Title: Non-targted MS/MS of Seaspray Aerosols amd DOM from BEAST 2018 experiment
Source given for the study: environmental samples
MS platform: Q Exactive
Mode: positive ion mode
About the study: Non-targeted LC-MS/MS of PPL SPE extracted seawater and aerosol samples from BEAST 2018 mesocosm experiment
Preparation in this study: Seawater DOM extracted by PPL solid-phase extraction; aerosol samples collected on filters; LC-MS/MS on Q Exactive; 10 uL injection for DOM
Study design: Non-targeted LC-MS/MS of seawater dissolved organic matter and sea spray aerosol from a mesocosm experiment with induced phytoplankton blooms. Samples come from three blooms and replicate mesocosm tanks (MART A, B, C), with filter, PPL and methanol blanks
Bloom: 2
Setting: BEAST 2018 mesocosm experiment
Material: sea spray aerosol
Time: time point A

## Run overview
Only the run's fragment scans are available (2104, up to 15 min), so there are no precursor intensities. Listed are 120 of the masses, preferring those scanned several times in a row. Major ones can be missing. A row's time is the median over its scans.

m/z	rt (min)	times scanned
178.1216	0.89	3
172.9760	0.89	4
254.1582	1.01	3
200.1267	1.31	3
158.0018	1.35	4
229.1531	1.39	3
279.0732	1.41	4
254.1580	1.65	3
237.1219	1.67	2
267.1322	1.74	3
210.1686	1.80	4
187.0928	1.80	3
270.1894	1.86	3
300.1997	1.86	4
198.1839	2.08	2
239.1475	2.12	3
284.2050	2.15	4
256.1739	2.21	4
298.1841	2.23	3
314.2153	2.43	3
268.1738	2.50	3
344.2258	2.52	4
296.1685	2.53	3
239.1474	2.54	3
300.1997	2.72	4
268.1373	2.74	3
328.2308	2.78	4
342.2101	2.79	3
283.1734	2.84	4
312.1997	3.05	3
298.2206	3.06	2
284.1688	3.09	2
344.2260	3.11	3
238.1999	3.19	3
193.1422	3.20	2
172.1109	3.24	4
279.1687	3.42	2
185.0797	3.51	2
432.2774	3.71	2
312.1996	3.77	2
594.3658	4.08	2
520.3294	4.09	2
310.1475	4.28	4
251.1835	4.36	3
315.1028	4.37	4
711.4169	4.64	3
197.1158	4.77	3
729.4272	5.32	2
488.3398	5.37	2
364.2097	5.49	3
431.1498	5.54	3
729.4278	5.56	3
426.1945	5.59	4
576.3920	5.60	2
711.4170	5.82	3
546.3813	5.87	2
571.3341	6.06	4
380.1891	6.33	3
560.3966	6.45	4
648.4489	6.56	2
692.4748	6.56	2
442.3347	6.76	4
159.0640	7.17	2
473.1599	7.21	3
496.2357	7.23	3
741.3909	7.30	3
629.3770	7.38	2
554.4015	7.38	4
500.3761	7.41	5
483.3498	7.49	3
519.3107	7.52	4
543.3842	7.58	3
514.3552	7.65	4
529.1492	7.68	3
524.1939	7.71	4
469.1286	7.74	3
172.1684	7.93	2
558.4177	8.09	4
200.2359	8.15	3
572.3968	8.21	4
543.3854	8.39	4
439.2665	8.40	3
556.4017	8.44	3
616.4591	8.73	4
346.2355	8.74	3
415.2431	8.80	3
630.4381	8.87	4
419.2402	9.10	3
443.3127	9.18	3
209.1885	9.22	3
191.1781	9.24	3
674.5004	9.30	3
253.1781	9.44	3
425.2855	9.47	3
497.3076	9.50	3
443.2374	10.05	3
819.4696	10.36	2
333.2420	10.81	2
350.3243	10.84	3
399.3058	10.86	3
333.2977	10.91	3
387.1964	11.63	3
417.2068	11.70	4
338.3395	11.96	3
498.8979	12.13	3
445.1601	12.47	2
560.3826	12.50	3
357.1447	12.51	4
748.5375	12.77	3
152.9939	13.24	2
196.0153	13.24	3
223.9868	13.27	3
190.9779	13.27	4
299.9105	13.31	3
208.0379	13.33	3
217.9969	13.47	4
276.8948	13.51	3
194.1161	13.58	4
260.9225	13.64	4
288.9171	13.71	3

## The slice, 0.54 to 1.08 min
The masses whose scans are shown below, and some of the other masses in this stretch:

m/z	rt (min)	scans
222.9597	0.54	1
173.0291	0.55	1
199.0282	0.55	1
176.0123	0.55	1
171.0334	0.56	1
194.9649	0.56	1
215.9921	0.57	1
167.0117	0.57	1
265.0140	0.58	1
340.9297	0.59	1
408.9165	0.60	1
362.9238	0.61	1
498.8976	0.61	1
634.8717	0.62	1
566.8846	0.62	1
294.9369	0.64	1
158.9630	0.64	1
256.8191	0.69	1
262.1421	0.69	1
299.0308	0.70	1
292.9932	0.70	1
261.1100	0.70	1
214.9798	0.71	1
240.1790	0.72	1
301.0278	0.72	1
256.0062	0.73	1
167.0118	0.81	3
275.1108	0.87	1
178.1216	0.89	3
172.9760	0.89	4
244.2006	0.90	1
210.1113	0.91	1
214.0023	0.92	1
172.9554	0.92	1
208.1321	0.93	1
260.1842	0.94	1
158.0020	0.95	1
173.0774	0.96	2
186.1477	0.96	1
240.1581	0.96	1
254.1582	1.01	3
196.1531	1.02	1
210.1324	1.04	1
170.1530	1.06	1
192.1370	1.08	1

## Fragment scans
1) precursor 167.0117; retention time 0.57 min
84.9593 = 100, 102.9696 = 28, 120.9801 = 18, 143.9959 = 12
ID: Likely inorganic or metal-containing ion. (p = 0.80)

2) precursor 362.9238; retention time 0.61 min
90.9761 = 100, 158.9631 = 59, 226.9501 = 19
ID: Likely salt cluster ion. (p = 0.80)

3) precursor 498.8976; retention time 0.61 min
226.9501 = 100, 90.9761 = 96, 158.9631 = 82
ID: Likely salt cluster ion. (p = 0.96)

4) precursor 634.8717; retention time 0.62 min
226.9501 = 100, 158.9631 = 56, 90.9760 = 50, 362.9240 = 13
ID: Likely salt cluster ion. (p = 0.80)

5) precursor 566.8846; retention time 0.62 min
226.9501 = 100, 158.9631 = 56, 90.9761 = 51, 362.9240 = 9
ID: Likely salt cluster ion. (p = 0.80)

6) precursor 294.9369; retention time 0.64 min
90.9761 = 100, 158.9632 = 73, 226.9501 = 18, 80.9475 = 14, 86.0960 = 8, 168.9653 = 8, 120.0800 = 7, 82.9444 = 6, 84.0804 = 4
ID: Likely salt cluster ion. (p = 0.80)

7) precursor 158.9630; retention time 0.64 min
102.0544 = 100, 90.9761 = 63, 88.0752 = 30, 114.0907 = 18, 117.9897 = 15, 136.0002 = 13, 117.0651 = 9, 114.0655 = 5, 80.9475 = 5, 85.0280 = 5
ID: Likely salt cluster ion. This scan alone may not settle the call. (p = 0.78)

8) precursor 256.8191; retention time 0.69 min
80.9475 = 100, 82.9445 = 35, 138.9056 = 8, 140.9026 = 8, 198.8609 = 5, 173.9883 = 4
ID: Likely inorganic or metal-containing ion. (p = 0.80)

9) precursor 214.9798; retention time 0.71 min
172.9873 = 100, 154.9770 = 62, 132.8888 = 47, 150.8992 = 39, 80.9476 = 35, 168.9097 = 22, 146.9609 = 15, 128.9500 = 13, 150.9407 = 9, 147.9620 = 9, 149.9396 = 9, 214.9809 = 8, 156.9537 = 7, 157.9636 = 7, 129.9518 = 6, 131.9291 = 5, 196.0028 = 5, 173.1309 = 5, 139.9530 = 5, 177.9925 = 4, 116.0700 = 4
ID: Likely inorganic or metal-containing ion. (p = 0.80)

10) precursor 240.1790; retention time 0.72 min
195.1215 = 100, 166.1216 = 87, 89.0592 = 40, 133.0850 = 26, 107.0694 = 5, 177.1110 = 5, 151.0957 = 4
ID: [M+NH4]+ of C10H22O5; best candidate, uncertain: 3,6,9,12-Tetraoxatetradecan-1-ol, CCOCCOCCOCCOCCO. (p = 0.68). Likely class: Organooxygen compounds. This scan alone may not settle the call.
Candidates for C10H22O5 [M+NH4]+, with the chance of each: 3,6,9,12-Tetraoxatetradecan-1-ol, CCOCCOCCOCCOCCO, p=68%; none of these, p=32%
Fragment ions: m/z 89.0592 C4H9O2+; m/z 107.0694 C4H11O3+; m/z 151.0957 C6H15O4+ (loss of C4H11NO); m/z 177.1110 C8H17O4+; m/z 195.1215 C8H19O5+ (loss of C2H7N)

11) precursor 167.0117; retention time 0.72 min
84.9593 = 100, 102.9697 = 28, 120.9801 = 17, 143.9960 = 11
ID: Likely inorganic or metal-containing ion. (p = 0.80)

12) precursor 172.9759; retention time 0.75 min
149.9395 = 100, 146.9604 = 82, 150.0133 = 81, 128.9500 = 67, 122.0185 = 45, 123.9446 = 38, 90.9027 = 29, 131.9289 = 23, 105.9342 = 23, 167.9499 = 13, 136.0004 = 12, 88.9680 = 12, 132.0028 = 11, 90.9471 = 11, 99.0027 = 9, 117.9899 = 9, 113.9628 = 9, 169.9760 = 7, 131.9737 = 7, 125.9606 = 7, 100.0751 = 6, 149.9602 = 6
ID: Likely inorganic or metal-containing ion. (p = 0.80)

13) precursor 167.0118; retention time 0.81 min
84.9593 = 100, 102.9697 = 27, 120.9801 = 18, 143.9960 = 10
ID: Likely inorganic or metal-containing ion. (p = 0.80)

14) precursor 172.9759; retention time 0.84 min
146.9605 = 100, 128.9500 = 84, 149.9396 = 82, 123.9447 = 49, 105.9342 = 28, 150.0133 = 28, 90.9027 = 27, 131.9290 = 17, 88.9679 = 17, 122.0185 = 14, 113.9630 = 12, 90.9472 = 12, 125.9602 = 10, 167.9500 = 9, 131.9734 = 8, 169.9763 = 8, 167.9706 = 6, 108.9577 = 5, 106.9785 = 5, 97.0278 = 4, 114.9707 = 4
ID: Likely inorganic or metal-containing ion. (p = 0.80)

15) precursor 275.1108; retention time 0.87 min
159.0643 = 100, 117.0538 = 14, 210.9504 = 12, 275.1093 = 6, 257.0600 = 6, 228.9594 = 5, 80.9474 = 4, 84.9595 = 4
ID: Best ion formula, uncertain: C12H19O7+. (p = 0.56).
Candidates for C12H18O7 [M+H]+, with the chance of each: 2,3-diacetyloxypropyl 4-oxopentanoate, CC(=O)CCC(=O)OCC(COC(C)=O)OC(C)=O, p=15%; CC(=O)CCC(=O)OC(COC(C)=O)COC(C)=O (in silico), p=7%; none of these, p=78%
Fragment ions: m/z 117.0538 C5H9O3+; m/z 159.0643 C7H11O4+; m/z 275.1093 precursor

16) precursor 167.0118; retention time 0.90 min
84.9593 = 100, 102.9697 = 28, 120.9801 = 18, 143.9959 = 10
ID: Likely inorganic or metal-containing ion. (p = 0.80)

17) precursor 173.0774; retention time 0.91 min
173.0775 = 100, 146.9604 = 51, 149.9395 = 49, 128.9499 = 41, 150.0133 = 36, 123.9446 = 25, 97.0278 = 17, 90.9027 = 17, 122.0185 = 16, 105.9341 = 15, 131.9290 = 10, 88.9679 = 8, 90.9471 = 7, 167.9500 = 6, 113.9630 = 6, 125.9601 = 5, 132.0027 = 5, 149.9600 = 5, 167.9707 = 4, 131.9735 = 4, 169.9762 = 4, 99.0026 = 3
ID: Best ion formula, uncertain: C6H14NaO4+. Another ion of the same compound would help confirm this. Much of the strong signal is not assigned to this ion.

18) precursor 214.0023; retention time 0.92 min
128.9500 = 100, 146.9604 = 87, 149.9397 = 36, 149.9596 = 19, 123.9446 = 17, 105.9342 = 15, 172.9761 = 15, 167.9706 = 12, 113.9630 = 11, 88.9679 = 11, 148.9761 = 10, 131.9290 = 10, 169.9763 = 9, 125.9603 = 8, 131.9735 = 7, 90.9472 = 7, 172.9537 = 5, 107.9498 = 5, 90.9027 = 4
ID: Likely inorganic or metal-containing ion. (p = 0.80)

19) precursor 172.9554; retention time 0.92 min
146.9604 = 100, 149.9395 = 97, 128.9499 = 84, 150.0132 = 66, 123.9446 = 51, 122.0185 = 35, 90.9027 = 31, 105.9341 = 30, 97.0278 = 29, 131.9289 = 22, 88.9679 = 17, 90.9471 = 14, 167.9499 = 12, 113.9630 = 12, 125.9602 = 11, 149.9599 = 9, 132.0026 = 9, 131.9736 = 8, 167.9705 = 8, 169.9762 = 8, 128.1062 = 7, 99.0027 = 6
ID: Likely inorganic or metal-containing ion. (p = 0.80)

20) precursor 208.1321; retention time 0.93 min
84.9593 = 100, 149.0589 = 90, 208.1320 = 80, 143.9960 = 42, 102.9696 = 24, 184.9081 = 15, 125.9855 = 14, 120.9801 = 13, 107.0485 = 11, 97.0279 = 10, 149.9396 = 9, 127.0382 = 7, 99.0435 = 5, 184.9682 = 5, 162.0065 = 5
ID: Best ion formula, uncertain: C12H18NO2+. Much of the strong signal is not assigned to this ion.

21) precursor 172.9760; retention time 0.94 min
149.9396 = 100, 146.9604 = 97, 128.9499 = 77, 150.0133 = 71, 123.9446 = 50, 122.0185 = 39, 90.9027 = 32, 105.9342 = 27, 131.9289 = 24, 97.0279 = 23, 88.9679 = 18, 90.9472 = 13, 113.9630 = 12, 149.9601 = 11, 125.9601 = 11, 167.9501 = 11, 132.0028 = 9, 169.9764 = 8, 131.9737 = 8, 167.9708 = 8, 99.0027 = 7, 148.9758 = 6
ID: Likely inorganic or metal-containing ion. (p = 0.80)

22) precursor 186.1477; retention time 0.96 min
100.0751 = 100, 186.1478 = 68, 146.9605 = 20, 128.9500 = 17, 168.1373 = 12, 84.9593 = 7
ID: Likely formula C10H19NO2 ([M+H]+, ion C10H20NO2+). (p = 0.88).
Fragment ions: m/z 100.0751 C5H10NO+ (loss of C5H10O); m/z 168.1373 C10H18NO+ (loss of H2O); m/z 186.1478 precursor

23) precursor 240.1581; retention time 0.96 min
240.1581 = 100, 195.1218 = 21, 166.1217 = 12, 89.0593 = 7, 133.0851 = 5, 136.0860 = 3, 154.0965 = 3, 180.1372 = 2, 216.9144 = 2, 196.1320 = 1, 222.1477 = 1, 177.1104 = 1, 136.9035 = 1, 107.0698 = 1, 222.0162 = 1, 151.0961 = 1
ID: Low-mass fragments fit 166.1217 C10H16NO+, 133.0851 C6H13O3+, 89.0593 C4H9O2+. Commonly read as 133.0851 (polyethylene glycol unit), 89.0593 (polyethylene glycol unit), though other structures fit.

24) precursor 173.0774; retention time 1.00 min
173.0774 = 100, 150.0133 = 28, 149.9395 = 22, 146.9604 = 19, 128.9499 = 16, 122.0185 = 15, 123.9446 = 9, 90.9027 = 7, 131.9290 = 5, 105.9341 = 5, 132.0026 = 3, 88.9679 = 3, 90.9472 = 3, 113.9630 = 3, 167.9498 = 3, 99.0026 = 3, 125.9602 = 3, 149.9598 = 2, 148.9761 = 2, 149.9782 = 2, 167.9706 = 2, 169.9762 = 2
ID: Best ion formula, uncertain: C6H14NaO4+. Another ion of the same compound would help confirm this.

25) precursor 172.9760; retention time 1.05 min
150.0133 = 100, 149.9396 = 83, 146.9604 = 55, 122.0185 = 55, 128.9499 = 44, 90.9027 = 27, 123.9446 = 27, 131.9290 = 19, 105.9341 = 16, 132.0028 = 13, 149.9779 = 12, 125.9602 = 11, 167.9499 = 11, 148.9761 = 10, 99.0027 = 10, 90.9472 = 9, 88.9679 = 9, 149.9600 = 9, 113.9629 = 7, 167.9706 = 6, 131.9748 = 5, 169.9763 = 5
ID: Likely inorganic or metal-containing ion. (p = 0.80)

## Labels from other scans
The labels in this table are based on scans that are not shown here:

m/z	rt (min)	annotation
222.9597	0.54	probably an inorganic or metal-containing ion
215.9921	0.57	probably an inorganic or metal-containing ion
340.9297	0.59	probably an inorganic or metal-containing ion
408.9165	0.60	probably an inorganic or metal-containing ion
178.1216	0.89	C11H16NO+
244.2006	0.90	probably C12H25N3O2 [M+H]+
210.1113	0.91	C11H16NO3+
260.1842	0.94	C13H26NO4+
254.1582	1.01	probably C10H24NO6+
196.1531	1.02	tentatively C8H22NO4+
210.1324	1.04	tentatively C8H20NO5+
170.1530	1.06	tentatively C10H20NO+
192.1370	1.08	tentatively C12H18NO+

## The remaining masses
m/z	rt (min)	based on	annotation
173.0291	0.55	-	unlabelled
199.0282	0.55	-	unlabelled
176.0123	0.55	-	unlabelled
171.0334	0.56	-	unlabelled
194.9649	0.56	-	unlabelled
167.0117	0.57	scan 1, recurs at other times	probably an inorganic or metal-containing ion (perhaps background, or a peak's tail)
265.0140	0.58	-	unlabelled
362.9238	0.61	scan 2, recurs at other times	probably a salt cluster ion (perhaps background, or a peak's tail)
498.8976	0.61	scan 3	probably a salt cluster ion
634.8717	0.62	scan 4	probably a salt cluster ion
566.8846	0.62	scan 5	probably a salt cluster ion
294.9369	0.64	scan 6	probably a salt cluster ion
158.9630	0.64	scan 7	probably a salt cluster ion
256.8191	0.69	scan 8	probably an inorganic or metal-containing ion
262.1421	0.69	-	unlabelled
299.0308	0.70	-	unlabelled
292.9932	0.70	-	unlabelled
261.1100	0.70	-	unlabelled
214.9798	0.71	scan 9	probably an inorganic or metal-containing ion
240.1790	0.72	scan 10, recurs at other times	tentatively 3,6,9,12-Tetraoxatetradecan-1-ol, C10H22O5 [M+NH4]+, usually a lab contaminant (perhaps background, or a peak's tail)
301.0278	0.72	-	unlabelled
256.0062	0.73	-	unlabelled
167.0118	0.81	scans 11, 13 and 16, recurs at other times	probably an inorganic or metal-containing ion (perhaps background, or a peak's tail)
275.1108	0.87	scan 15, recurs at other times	tentatively C12H19O7+ (perhaps background, or a peak's tail)
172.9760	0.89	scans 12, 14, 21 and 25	probably an inorganic or metal-containing ion
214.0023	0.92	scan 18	probably an inorganic or metal-containing ion
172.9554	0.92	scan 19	probably an inorganic or metal-containing ion
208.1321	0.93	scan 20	tentatively C12H18NO2+ (the spectrum may be mixed)
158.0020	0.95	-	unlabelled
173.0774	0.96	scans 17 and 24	tentatively C6H14NaO4+ (the spectrum may be mixed)
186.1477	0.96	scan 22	probably C10H19NO2 [M+H]+
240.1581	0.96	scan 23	unlabelled